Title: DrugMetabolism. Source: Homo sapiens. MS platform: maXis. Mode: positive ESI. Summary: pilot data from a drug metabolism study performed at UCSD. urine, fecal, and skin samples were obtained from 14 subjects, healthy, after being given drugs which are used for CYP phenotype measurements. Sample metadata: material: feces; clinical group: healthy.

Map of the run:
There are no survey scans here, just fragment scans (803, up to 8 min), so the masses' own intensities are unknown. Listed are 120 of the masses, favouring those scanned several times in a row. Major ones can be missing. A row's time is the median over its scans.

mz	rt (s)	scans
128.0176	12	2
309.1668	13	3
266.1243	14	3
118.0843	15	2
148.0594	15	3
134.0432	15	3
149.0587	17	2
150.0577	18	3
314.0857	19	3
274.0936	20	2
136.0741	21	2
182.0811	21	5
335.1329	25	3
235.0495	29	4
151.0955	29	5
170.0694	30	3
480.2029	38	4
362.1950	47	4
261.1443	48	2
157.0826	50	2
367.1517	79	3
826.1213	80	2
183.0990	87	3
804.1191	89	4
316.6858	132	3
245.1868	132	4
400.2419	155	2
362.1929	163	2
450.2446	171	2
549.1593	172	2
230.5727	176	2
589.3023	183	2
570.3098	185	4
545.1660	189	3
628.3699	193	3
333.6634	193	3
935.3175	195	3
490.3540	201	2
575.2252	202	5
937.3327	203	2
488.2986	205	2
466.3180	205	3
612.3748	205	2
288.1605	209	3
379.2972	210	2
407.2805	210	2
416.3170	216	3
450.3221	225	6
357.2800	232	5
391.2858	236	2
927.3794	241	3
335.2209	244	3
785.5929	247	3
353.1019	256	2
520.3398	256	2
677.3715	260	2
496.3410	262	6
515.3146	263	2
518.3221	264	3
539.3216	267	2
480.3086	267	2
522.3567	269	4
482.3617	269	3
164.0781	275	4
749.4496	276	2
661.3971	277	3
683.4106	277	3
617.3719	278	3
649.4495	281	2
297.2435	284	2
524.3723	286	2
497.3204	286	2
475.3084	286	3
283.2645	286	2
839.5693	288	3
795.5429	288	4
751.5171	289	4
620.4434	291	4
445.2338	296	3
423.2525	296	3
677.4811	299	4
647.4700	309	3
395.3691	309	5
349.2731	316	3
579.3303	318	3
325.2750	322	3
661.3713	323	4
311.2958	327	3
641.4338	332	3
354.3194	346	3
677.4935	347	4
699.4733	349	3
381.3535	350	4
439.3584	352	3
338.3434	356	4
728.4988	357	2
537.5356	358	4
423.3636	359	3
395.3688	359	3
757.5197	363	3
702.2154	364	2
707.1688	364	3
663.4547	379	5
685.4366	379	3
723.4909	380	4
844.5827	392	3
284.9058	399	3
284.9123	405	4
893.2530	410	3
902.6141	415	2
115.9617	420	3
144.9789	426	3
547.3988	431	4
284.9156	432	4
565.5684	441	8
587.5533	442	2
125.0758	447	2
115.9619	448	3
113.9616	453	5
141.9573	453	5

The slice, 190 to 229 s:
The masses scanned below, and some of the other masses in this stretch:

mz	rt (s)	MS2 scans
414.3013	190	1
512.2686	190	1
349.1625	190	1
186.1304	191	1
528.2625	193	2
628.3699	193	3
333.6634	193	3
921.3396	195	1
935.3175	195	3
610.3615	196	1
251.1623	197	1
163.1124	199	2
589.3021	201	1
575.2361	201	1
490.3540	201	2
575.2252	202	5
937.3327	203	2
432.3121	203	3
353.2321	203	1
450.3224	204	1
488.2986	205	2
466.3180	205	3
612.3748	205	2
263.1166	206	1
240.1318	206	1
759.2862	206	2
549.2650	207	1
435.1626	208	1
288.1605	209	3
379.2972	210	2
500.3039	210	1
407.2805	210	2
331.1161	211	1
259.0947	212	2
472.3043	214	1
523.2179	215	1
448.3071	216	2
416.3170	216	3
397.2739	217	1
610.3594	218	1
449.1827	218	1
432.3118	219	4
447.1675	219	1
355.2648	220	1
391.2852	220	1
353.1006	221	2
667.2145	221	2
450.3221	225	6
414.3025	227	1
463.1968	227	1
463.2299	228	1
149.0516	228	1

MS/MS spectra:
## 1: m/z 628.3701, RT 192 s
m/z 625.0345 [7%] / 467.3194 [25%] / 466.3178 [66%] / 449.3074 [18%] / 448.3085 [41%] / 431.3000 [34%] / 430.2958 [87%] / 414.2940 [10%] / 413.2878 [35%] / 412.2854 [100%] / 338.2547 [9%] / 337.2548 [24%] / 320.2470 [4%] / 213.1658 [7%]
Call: Ion C32H54NO11+, likely [M+H]+ of C32H53NO11; structure open. Estimated probability 0.98. Likely class: Steroids and steroid derivatives.
Candidates for C32H53NO11 [M+H]+, with the chance of each:
8% CC(CCC(=O)NCC(=O)O)C1CCC2C3C(O)CC4CC(OC5OC(CO)C(O)C(O)C5O)CCC4(C)C3CC(O)C12C (in silico)
5% CC(CCC(=O)NCC(=O)O)C1CCC2C3C(O)CC4CC(O)CCC4(C)C3CC(OC3OC(CO)C(O)C(O)C3O)C12C (in silico)
3% CC(CCC(=O)NCC(=O)O)C1CCC2C3C(OC4OC(CO)C(O)C(O)C4O)CC4CC(O)CCC4(C)C3CC(O)C12C (in silico)
84% not listed
Peak formulas, by exact mass:
466.3178 = C26H44NO6+
448.3085 = C26H42NO5+
430.2958 = C26H40NO4+
412.2854 = C19H42NO8+
338.2547 = C16H36NO6+
337.2548 = C17H37O6+

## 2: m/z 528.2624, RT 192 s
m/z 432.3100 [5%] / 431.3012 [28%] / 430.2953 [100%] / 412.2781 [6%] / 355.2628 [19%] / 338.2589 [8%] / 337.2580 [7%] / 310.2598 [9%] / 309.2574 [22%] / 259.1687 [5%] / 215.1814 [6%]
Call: Ranked ion formulas (unconfirmed): C26H42NO8S+ 0.18.

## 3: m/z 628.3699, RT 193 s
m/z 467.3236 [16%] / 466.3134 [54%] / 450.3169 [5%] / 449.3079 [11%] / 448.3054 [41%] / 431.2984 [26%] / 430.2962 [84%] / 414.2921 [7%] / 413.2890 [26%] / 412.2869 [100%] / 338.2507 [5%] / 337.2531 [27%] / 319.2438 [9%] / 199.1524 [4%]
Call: Ion C32H54NO11+, likely [M+H]+ of C32H53NO11; structure open. Estimated probability 0.97.
Candidates for C32H53NO11 [M+H]+, with the chance of each:
8% CC(CCC(=O)NCC(=O)O)C1CCC2C3C(O)CC4CC(OC5OC(CO)C(O)C(O)C5O)CCC4(C)C3CC(O)C12C (in silico)
5% CC(CCC(=O)NCC(=O)O)C1CCC2C3C(O)CC4CC(O)CCC4(C)C3CC(OC3OC(CO)C(O)C(O)C3O)C12C (in silico)
3% CC(CCC(=O)NCC(=O)O)C1CCC2C3C(OC4OC(CO)C(O)C(O)C4O)CC4CC(O)CCC4(C)C3CC(O)C12C (in silico)
84% not listed
Peak formulas, by exact mass:
466.3134 = C26H44NO6+
450.3169 = C26H44NO5+
448.3054 = C26H42NO5+
430.2962 = C26H40NO4+
412.2869 = C19H42NO8+
338.2507 = C16H36NO6+
337.2531 = C24H33O+

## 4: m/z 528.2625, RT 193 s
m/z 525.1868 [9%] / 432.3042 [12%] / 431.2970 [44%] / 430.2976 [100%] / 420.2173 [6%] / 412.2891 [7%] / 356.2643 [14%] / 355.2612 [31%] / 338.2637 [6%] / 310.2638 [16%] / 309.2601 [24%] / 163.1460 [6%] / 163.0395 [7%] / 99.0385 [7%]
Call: Ranked ion formulas (unconfirmed): C26H42NO8S+ 0.13.

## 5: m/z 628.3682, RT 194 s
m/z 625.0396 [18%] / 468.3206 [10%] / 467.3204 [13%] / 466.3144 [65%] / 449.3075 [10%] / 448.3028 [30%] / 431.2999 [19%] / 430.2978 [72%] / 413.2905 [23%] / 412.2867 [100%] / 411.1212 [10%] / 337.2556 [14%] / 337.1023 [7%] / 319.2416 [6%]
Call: Ion C32H54NO11+, likely [M+H]+ of C32H53NO11; structure open. Estimated probability 0.94. Likely class: Steroids and steroid derivatives.
Candidates for C32H53NO11 [M+H]+, with the chance of each:
8% CC(CCC(=O)NCC(=O)O)C1CCC2C3C(O)CC4CC(OC5OC(CO)C(O)C(O)C5O)CCC4(C)C3CC(O)C12C (in silico)
5% CC(CCC(=O)NCC(=O)O)C1CCC2C3C(O)CC4CC(O)CCC4(C)C3CC(OC3OC(CO)C(O)C(O)C3O)C12C (in silico)
3% CC(CCC(=O)NCC(=O)O)C1CCC2C3C(OC4OC(CO)C(O)C(O)C4O)CC4CC(O)CCC4(C)C3CC(O)C12C (in silico)
84% not listed
Peak formulas, by exact mass:
466.3144 = C26H44NO6+
448.3028 = C26H42NO5+
430.2978 = C26H40NO4+
412.2867 = C19H42NO8+
337.2556 = C17H37O6+
319.2416 = C24H31+

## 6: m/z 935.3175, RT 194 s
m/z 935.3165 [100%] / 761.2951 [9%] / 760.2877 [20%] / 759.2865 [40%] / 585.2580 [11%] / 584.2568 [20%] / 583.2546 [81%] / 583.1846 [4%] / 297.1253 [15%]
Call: Best ion formula, uncertain: C45H51N4O18+.

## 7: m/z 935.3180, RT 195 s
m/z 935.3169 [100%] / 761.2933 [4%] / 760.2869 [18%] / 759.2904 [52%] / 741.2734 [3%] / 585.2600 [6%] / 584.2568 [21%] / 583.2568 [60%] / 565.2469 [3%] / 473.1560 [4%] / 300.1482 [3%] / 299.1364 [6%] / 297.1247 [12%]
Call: Best ion formula, uncertain: C45H51N4O18+. Estimated probability 0.54.
Peak formulas, by exact mass:
935.3169 = precursor
300.1482 = C20H18N3+

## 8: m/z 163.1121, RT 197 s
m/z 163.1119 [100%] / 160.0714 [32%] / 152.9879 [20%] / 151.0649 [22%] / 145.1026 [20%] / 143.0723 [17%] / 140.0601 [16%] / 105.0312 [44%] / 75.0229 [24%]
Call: Best ion formula, uncertain: C11H15O+. This scan alone may not settle the call.

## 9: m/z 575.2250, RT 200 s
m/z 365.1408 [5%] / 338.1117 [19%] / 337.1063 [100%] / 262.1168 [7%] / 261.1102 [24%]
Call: Best ion formula, uncertain: C31H36NaO9+. Estimated probability 0.60.

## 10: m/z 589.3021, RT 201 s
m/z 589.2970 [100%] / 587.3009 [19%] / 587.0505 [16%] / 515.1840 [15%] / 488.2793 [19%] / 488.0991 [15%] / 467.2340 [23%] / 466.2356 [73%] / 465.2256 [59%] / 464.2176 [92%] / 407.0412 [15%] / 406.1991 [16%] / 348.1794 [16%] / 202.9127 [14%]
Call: Best ion formula, uncertain: C33H41N4O6+. Estimated probability 0.54.
Candidates for C33H40N4O6 [M+H]+, with the chance of each:
35% C=CC1=C(C)C(CC2=NC(=Cc3[nH]c(CC4NC(=O)C(C)=C4CC)c(C)c3CCC(=O)O)C(CCC(=O)O)=C2C)NC1=O
65% not listed
Peak formulas, by exact mass:
589.2970 = precursor
488.2793 = C31H38NO4+
467.2340 = C30H31N2O3+
465.2256 = C28H33O6+
348.1794 = C19H26NO5+

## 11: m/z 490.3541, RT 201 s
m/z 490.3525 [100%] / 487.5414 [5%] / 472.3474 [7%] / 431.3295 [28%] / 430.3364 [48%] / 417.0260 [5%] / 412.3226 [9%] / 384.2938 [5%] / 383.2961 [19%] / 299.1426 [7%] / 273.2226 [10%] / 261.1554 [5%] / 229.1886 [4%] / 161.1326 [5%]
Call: Best ion formula, uncertain: C29H48NO5+.

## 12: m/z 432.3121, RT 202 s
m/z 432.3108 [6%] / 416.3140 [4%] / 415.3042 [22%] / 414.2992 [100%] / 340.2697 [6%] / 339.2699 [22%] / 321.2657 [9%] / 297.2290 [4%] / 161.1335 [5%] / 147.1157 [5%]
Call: [M+H-H2O]+ of C26H43NO5: glycodeoxycholic acid, CC(CCC(=O)NCC(=O)O)C1CCC2C3CCC4CC(O)CCC4(C)C3CC(O)C12C, or an isomer much like it. Estimated probability 0.93.
Candidates for C26H43NO5 [M+H-H2O]+, with the chance of each:
48% glycodeoxycholic acid, CC(CCC(=O)NCC(=O)O)C1CCC2C3CCC4CC(O)CCC4(C)C3CC(O)C12C
9% Glycohyodeoxycholic acid, CC(CCC(=O)NCC(=O)O)C1CCC2C3CC(O)C4CC(O)CCC4(C)C3CCC12C
3% Glycoursodeoxycholic acid, CC(CCC(=O)NCC(=O)O)C1CCC2C3C(O)CC4CC(O)CCC4(C)C3CCC12C
40% not listed
Peak formulas, by exact mass:
432.3108 = precursor
414.2992 = C26H40NO3+
339.2699 = C24H35O+
161.1335 = C12H17+
147.1157 = C11H15+

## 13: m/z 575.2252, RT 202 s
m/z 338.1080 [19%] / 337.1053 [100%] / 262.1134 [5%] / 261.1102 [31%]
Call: Best ion formula, uncertain: C31H36NaO9+. Estimated probability 0.60.

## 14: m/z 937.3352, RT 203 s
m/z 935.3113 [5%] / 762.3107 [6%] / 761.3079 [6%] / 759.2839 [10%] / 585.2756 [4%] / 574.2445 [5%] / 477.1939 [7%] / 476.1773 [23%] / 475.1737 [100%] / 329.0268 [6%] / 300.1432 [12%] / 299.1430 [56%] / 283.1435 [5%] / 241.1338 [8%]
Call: [M+H]+ of C45H52N4O18; a weak lead is Bilirubin diglucuronide, C=CC1=C(C)C(=Cc2[nH]c(Cc3[nH]c(C=C4NC(=O)C(C)=C4C=C)c(C)c3CCC(=O)OC3OC(C(=O)O)C(O)C(O)C3O)c(CCC(=O)OC3OC(C(=O)O)C(O)C(O)C3O)c2C)NC1=O or something close to it. Estimated probability 0.52.
Candidates for C45H52N4O18 [M+H]+, with the chance of each:
30% Bilirubin diglucuronide, C=CC1=C(C)C(=Cc2[nH]c(Cc3[nH]c(C=C4NC(=O)C(C)=C4C=C)c(C)c3CCC(=O)OC3OC(C(=O)O)C(O)C(O)C3O)c(CCC(=O)OC3OC(C(=O)O)C(O)C(O)C3O)c2C)NC1=O
4% C=CC1=C(C)C(OC(=O)C2OC(O)C(O)C(O)C2O)=NC1=Cc1[nH]c(Cc2[nH]c(C=C3N=C(OC(=O)C4OC(O)C(O)C(O)C4O)C(C=C)=C3C)c(C)c2CCC(=O)O)c(CCC(=O)O)c1C
66% not listed
Peak formulas, by exact mass:
300.1432 = C14H22NO6+
283.1435 = C17H19N2O2+
241.1338 = C15H17N2O+

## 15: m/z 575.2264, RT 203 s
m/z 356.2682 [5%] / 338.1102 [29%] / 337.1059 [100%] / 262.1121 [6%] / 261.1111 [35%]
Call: Best ion formula, uncertain: C31H36NaO9+. Estimated probability 0.60.

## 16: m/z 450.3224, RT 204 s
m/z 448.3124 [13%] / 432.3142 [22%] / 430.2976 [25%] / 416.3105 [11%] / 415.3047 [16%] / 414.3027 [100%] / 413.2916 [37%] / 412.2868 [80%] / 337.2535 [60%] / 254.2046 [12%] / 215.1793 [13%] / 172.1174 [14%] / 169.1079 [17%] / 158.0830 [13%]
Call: Elutes with scan 12, and together they fit one molecule, C26H43NO5, as [M+H-H2O]+ there and [M+H]+ here. So this ion is probably C26H44NO5+.

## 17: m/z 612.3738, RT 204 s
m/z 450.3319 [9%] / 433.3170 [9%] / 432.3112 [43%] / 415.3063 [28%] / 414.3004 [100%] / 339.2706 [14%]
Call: Ion C32H54NO10+, likely [M+H]+ of C32H53NO10; structure open. Estimated probability 0.92.
Candidates for C32H53NO10 [M+H]+, with the chance of each:
9% CC(CCC(=O)NCC(=O)O)C1CCC2C3C(O)CC4CC(OC5OC(CO)C(O)C(O)C5O)CCC4(C)C3CCC12C (in silico)
6% CC(CCC(=O)NCC(=O)O)C1CCC2C3CCC4CC(OC5OC(CO)C(O)C(O)C5O)CCC4(C)C3CC(O)C12C
3% CC(CCC(=O)NCC(=O)O)C1CCC2C3C(OC4OC(CO)C(O)C(O)C4O)CC4CC(O)CCC4(C)C3CCC12C (in silico)
82% not listed
Peak formulas, by exact mass:
432.3112 = C26H42NO4+
414.3004 = C26H40NO3+

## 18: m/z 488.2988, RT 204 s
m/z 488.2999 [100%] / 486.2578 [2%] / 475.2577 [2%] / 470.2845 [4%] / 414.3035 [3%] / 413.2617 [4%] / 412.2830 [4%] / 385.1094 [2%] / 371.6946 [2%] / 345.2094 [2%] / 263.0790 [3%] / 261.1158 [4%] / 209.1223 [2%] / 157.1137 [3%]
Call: Best ion formula, uncertain: C26H43NNaO6+.

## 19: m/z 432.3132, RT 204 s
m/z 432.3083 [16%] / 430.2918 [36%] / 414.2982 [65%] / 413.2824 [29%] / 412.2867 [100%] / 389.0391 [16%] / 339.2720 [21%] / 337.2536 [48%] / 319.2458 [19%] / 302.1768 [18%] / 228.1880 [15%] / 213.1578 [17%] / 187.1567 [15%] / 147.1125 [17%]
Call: Best ion formula, uncertain: C26H42NO4+.

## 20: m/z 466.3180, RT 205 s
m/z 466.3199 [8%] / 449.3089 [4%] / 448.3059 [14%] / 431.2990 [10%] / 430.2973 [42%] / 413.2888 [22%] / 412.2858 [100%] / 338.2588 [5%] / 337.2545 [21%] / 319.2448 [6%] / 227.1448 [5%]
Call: Level 2: glycocholic acid | C26H43NO6 | [M+H]+ | CC(CCC(=O)NCC(=O)O)C1CCC2C3C(O)CC4CC(O)CCC4(C)C3CC(O)C12C.
Peak formulas, by exact mass:
448.3059 = C26H42NO5+
430.2973 = C26H40NO4+
412.2858 = C26H38NO3+
319.2448 = C17H35O5+

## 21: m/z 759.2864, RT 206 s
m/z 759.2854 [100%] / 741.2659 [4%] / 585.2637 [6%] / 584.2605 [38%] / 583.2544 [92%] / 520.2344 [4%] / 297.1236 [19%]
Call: Ion C39H43N4O12+, likely [M+H]+ of C39H42N4O12; structure open. Estimated probability 0.92.
Peak formulas, by exact mass:
759.2854 = precursor
741.2659 = C39H41N4O11+
583.2544 = C33H35N4O6+

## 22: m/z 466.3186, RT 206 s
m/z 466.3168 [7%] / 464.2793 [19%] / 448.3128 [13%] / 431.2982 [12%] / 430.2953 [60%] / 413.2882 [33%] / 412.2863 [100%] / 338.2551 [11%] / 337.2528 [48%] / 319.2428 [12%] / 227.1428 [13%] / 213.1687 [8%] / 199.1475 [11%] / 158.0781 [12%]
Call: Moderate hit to glycocholic acid, OC1CCC2(C)C(C1)CC(O)C1C2CC(O)C2(C)C(C(C)CCC(=O)NCC(=O)O)CCC12; C26H43NO6 as [M+H]+. The formula is firmer than the structure.
Peak formulas, by exact mass:
466.3168 = precursor
430.2953 = C26H40NO4+
412.2863 = C26H38NO3+
337.2528 = C24H33O+
319.2428 = C24H31+
227.1428 = C16H19O+
199.1475 = C15H19+

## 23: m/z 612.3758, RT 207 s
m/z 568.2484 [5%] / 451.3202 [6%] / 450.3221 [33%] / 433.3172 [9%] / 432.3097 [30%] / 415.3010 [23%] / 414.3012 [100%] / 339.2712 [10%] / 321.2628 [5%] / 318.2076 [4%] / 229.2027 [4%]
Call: Ion C32H54NO10+, likely [M+H]+ of C32H53NO10; structure open. Estimated probability 0.92.
Candidates for C32H53NO10 [M+H]+, with the chance of each:
9% CC(CCC(=O)NCC(=O)O)C1CCC2C3C(O)CC4CC(OC5OC(CO)C(O)C(O)C5O)CCC4(C)C3CCC12C (in silico)
6% CC(CCC(=O)NCC(=O)O)C1CCC2C3CCC4CC(OC5OC(CO)C(O)C(O)C5O)CCC4(C)C3CC(O)C12C
3% CC(CCC(=O)NCC(=O)O)C1CCC2C3C(OC4OC(CO)C(O)C(O)C4O)CC4CC(O)CCC4(C)C3CCC12C (in silico)
82% not listed
Peak formulas, by exact mass:
450.3221 = C26H44NO5+
432.3097 = C26H42NO4+
414.3012 = C26H40NO3+
321.2628 = C17H37O5+
318.2076 = C19H28NO3+

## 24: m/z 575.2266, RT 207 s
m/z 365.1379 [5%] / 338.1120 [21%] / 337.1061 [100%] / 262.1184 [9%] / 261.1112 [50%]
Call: Best ion formula, uncertain: C31H36NaO9+. Estimated probability 0.60.

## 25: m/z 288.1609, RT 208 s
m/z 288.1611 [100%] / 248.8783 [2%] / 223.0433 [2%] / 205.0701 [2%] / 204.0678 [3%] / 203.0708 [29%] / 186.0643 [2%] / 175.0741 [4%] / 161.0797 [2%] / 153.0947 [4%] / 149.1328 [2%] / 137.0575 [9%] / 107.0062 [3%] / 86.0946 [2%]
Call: Ion formula C17H22NO3+; adduct and structure open. This scan alone may not settle the call. Estimated probability 0.96.
Peak formulas, by exact mass:
288.1611 = precursor
203.0708 = C12H11O3+
175.0741 = C11H11O2+
149.1328 = C11H17+
137.0575 = C8H9O2+
86.0946 = C5H12N+

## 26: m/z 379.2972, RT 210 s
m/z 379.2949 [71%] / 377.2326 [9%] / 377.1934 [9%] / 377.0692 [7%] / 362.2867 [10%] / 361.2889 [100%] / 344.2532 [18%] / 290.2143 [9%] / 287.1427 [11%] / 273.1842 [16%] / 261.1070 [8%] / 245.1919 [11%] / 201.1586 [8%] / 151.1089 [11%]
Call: Best ion formula, uncertain: C22H39N2O3+. This scan alone may not settle the call.

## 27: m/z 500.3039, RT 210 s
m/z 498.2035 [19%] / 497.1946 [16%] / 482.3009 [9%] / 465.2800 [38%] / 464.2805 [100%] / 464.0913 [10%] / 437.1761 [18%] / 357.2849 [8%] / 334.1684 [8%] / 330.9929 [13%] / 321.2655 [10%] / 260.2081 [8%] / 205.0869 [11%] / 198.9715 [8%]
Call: Best ion formula, uncertain: C26H46NO6S+. Estimated probability 0.84. Likely class: Steroids and steroid derivatives.
Candidates for C26H45NO6S [M+H]+, with the chance of each:
28% Taurodeoxycholic acid, CC(CCC(=O)NCCS(=O)(=O)O)C1CCC2C3CCC4CC(O)CCC4(C)C3CC(O)C12C
72% not listed
Peak formulas, by exact mass:
464.2805 = C26H42NO4S+
334.1684 = C15H28NO5S+

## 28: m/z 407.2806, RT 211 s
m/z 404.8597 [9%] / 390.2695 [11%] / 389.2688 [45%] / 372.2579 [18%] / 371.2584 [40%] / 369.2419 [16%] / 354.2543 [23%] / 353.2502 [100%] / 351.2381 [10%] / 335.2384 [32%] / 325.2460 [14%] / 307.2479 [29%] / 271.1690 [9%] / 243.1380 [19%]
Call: Ion formula C24H39O5+; adduct and structure open. This scan alone may not settle the call.

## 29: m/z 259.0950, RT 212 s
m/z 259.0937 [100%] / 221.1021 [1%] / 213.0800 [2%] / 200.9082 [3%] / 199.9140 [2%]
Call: Best ion formula, uncertain: C13H16NaO4+. This scan alone may not settle the call.

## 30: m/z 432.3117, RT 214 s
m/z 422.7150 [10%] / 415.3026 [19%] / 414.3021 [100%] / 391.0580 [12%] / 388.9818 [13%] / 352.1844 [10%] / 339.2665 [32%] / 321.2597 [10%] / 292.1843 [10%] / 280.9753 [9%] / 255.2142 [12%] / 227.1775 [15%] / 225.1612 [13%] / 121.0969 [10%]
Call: Ion formula C26H42NO4+; adduct and structure open. Estimated probability 0.98.
Peak formulas, by exact mass:
414.3021 = C26H40NO3+
339.2665 = C24H35O+
321.2597 = C24H33+
227.1775 = C17H23+
225.1612 = C17H21+

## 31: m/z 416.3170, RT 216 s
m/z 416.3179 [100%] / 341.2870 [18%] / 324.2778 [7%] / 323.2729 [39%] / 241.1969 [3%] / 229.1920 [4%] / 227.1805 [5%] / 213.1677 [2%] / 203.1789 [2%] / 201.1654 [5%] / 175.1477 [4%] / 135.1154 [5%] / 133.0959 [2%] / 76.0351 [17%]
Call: Ion formula C26H42NO3+; adduct and structure open. Estimated probability 0.97.
Peak formulas, by exact mass:
416.3179 = precursor
323.2729 = C24H35+
229.1920 = C17H25+
227.1805 = C17H23+
203.1789 = C15H23+
175.1477 = C13H19+
135.1154 = C10H15+

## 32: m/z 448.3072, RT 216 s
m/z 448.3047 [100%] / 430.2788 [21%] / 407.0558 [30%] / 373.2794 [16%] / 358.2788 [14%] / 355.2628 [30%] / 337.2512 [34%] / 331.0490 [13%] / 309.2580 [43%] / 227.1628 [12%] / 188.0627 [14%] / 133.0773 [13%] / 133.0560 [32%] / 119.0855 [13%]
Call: Ion formula C26H42NO5+; adduct and structure open. This scan alone may not settle the call.

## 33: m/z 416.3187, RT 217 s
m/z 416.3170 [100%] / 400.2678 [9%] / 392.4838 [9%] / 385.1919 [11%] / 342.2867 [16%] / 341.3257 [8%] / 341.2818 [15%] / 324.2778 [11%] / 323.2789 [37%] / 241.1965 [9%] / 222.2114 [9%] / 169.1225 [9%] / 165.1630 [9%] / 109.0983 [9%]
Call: Ion formula C26H42NO3+; adduct and structure open. This scan alone may not settle the call.

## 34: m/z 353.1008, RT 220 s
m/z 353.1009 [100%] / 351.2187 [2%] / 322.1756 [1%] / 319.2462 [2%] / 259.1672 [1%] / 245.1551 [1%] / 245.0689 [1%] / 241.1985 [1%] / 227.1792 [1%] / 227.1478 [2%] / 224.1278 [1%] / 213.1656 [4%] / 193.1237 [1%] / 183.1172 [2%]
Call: Best ion formula, uncertain: C18H18NaO6+. This ion alone may not settle the call.

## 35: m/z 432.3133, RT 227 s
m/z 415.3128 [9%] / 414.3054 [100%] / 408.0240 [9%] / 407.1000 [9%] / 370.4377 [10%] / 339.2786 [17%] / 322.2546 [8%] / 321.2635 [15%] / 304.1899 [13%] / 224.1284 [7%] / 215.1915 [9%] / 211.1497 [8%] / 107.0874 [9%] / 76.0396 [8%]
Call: Ion formula C26H42NO4+; adduct and structure open. This scan alone may not settle the call.

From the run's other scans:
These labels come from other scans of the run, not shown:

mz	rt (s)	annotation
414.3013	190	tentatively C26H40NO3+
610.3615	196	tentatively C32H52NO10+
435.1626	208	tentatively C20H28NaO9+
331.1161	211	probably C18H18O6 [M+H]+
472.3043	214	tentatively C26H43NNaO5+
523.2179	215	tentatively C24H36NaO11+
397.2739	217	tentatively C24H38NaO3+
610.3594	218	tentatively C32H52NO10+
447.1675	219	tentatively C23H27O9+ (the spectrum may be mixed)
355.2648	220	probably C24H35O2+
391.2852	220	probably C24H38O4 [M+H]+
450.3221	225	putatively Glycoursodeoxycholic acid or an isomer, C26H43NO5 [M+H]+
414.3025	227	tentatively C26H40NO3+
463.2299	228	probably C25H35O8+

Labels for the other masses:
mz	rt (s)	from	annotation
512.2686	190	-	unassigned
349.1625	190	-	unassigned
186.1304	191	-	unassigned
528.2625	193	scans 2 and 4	unassigned
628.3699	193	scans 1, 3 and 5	probably C32H53NO11 [M+H]+
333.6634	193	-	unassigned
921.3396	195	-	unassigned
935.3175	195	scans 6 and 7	tentatively C45H51N4O18+
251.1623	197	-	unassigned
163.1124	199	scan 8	tentatively C11H15O+
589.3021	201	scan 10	tentatively C33H41N4O6+
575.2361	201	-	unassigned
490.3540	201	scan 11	tentatively C29H48NO5+
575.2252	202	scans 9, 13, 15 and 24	tentatively C31H36NaO9+
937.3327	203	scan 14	tentatively Bilirubin diglucuronide or an isomer, C45H52N4O18 [M+H]+
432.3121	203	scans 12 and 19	glycodeoxycholic acid or an isomer, C26H43NO5 [M+H-H2O]+
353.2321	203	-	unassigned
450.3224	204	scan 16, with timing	probably [M+H]+ of the molecule that gives 432.3121 (glycodeoxycholic acid or an isomer)
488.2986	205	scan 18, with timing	probably [M+Na]+ of the molecule that gives 466.3180 (putatively glycocholic acid)
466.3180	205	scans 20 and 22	putatively glycocholic acid, C26H43NO6 [M+H]+
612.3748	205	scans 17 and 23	probably C32H53NO10 [M+H]+
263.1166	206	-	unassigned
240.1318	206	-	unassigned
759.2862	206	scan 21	probably C39H42N4O12 [M+H]+
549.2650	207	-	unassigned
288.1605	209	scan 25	probably C17H22NO3+
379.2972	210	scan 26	tentatively C22H39N2O3+
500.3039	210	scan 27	tentatively C26H46NO6S+
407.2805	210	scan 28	probably C24H39O5+
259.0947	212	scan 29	tentatively C13H16NaO4+
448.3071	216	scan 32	probably C26H42NO5+
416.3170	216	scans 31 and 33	C26H42NO3+
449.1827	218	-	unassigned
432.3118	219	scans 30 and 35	C26H42NO4+
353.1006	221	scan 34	tentatively C18H18NaO6+
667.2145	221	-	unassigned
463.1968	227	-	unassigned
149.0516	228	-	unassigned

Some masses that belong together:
- At 203 s, 2 masses probably come from one molecule, glycodeoxycholic acid or an isomer (C26H43NO5): 432.3121 [M+H-H2O]+ and 450.3224 [M+H]+.
- At 205 s, 2 masses probably come from one molecule, putatively glycocholic acid (C26H43NO6): 466.3180 [M+H]+ and 488.2986 [M+Na]+.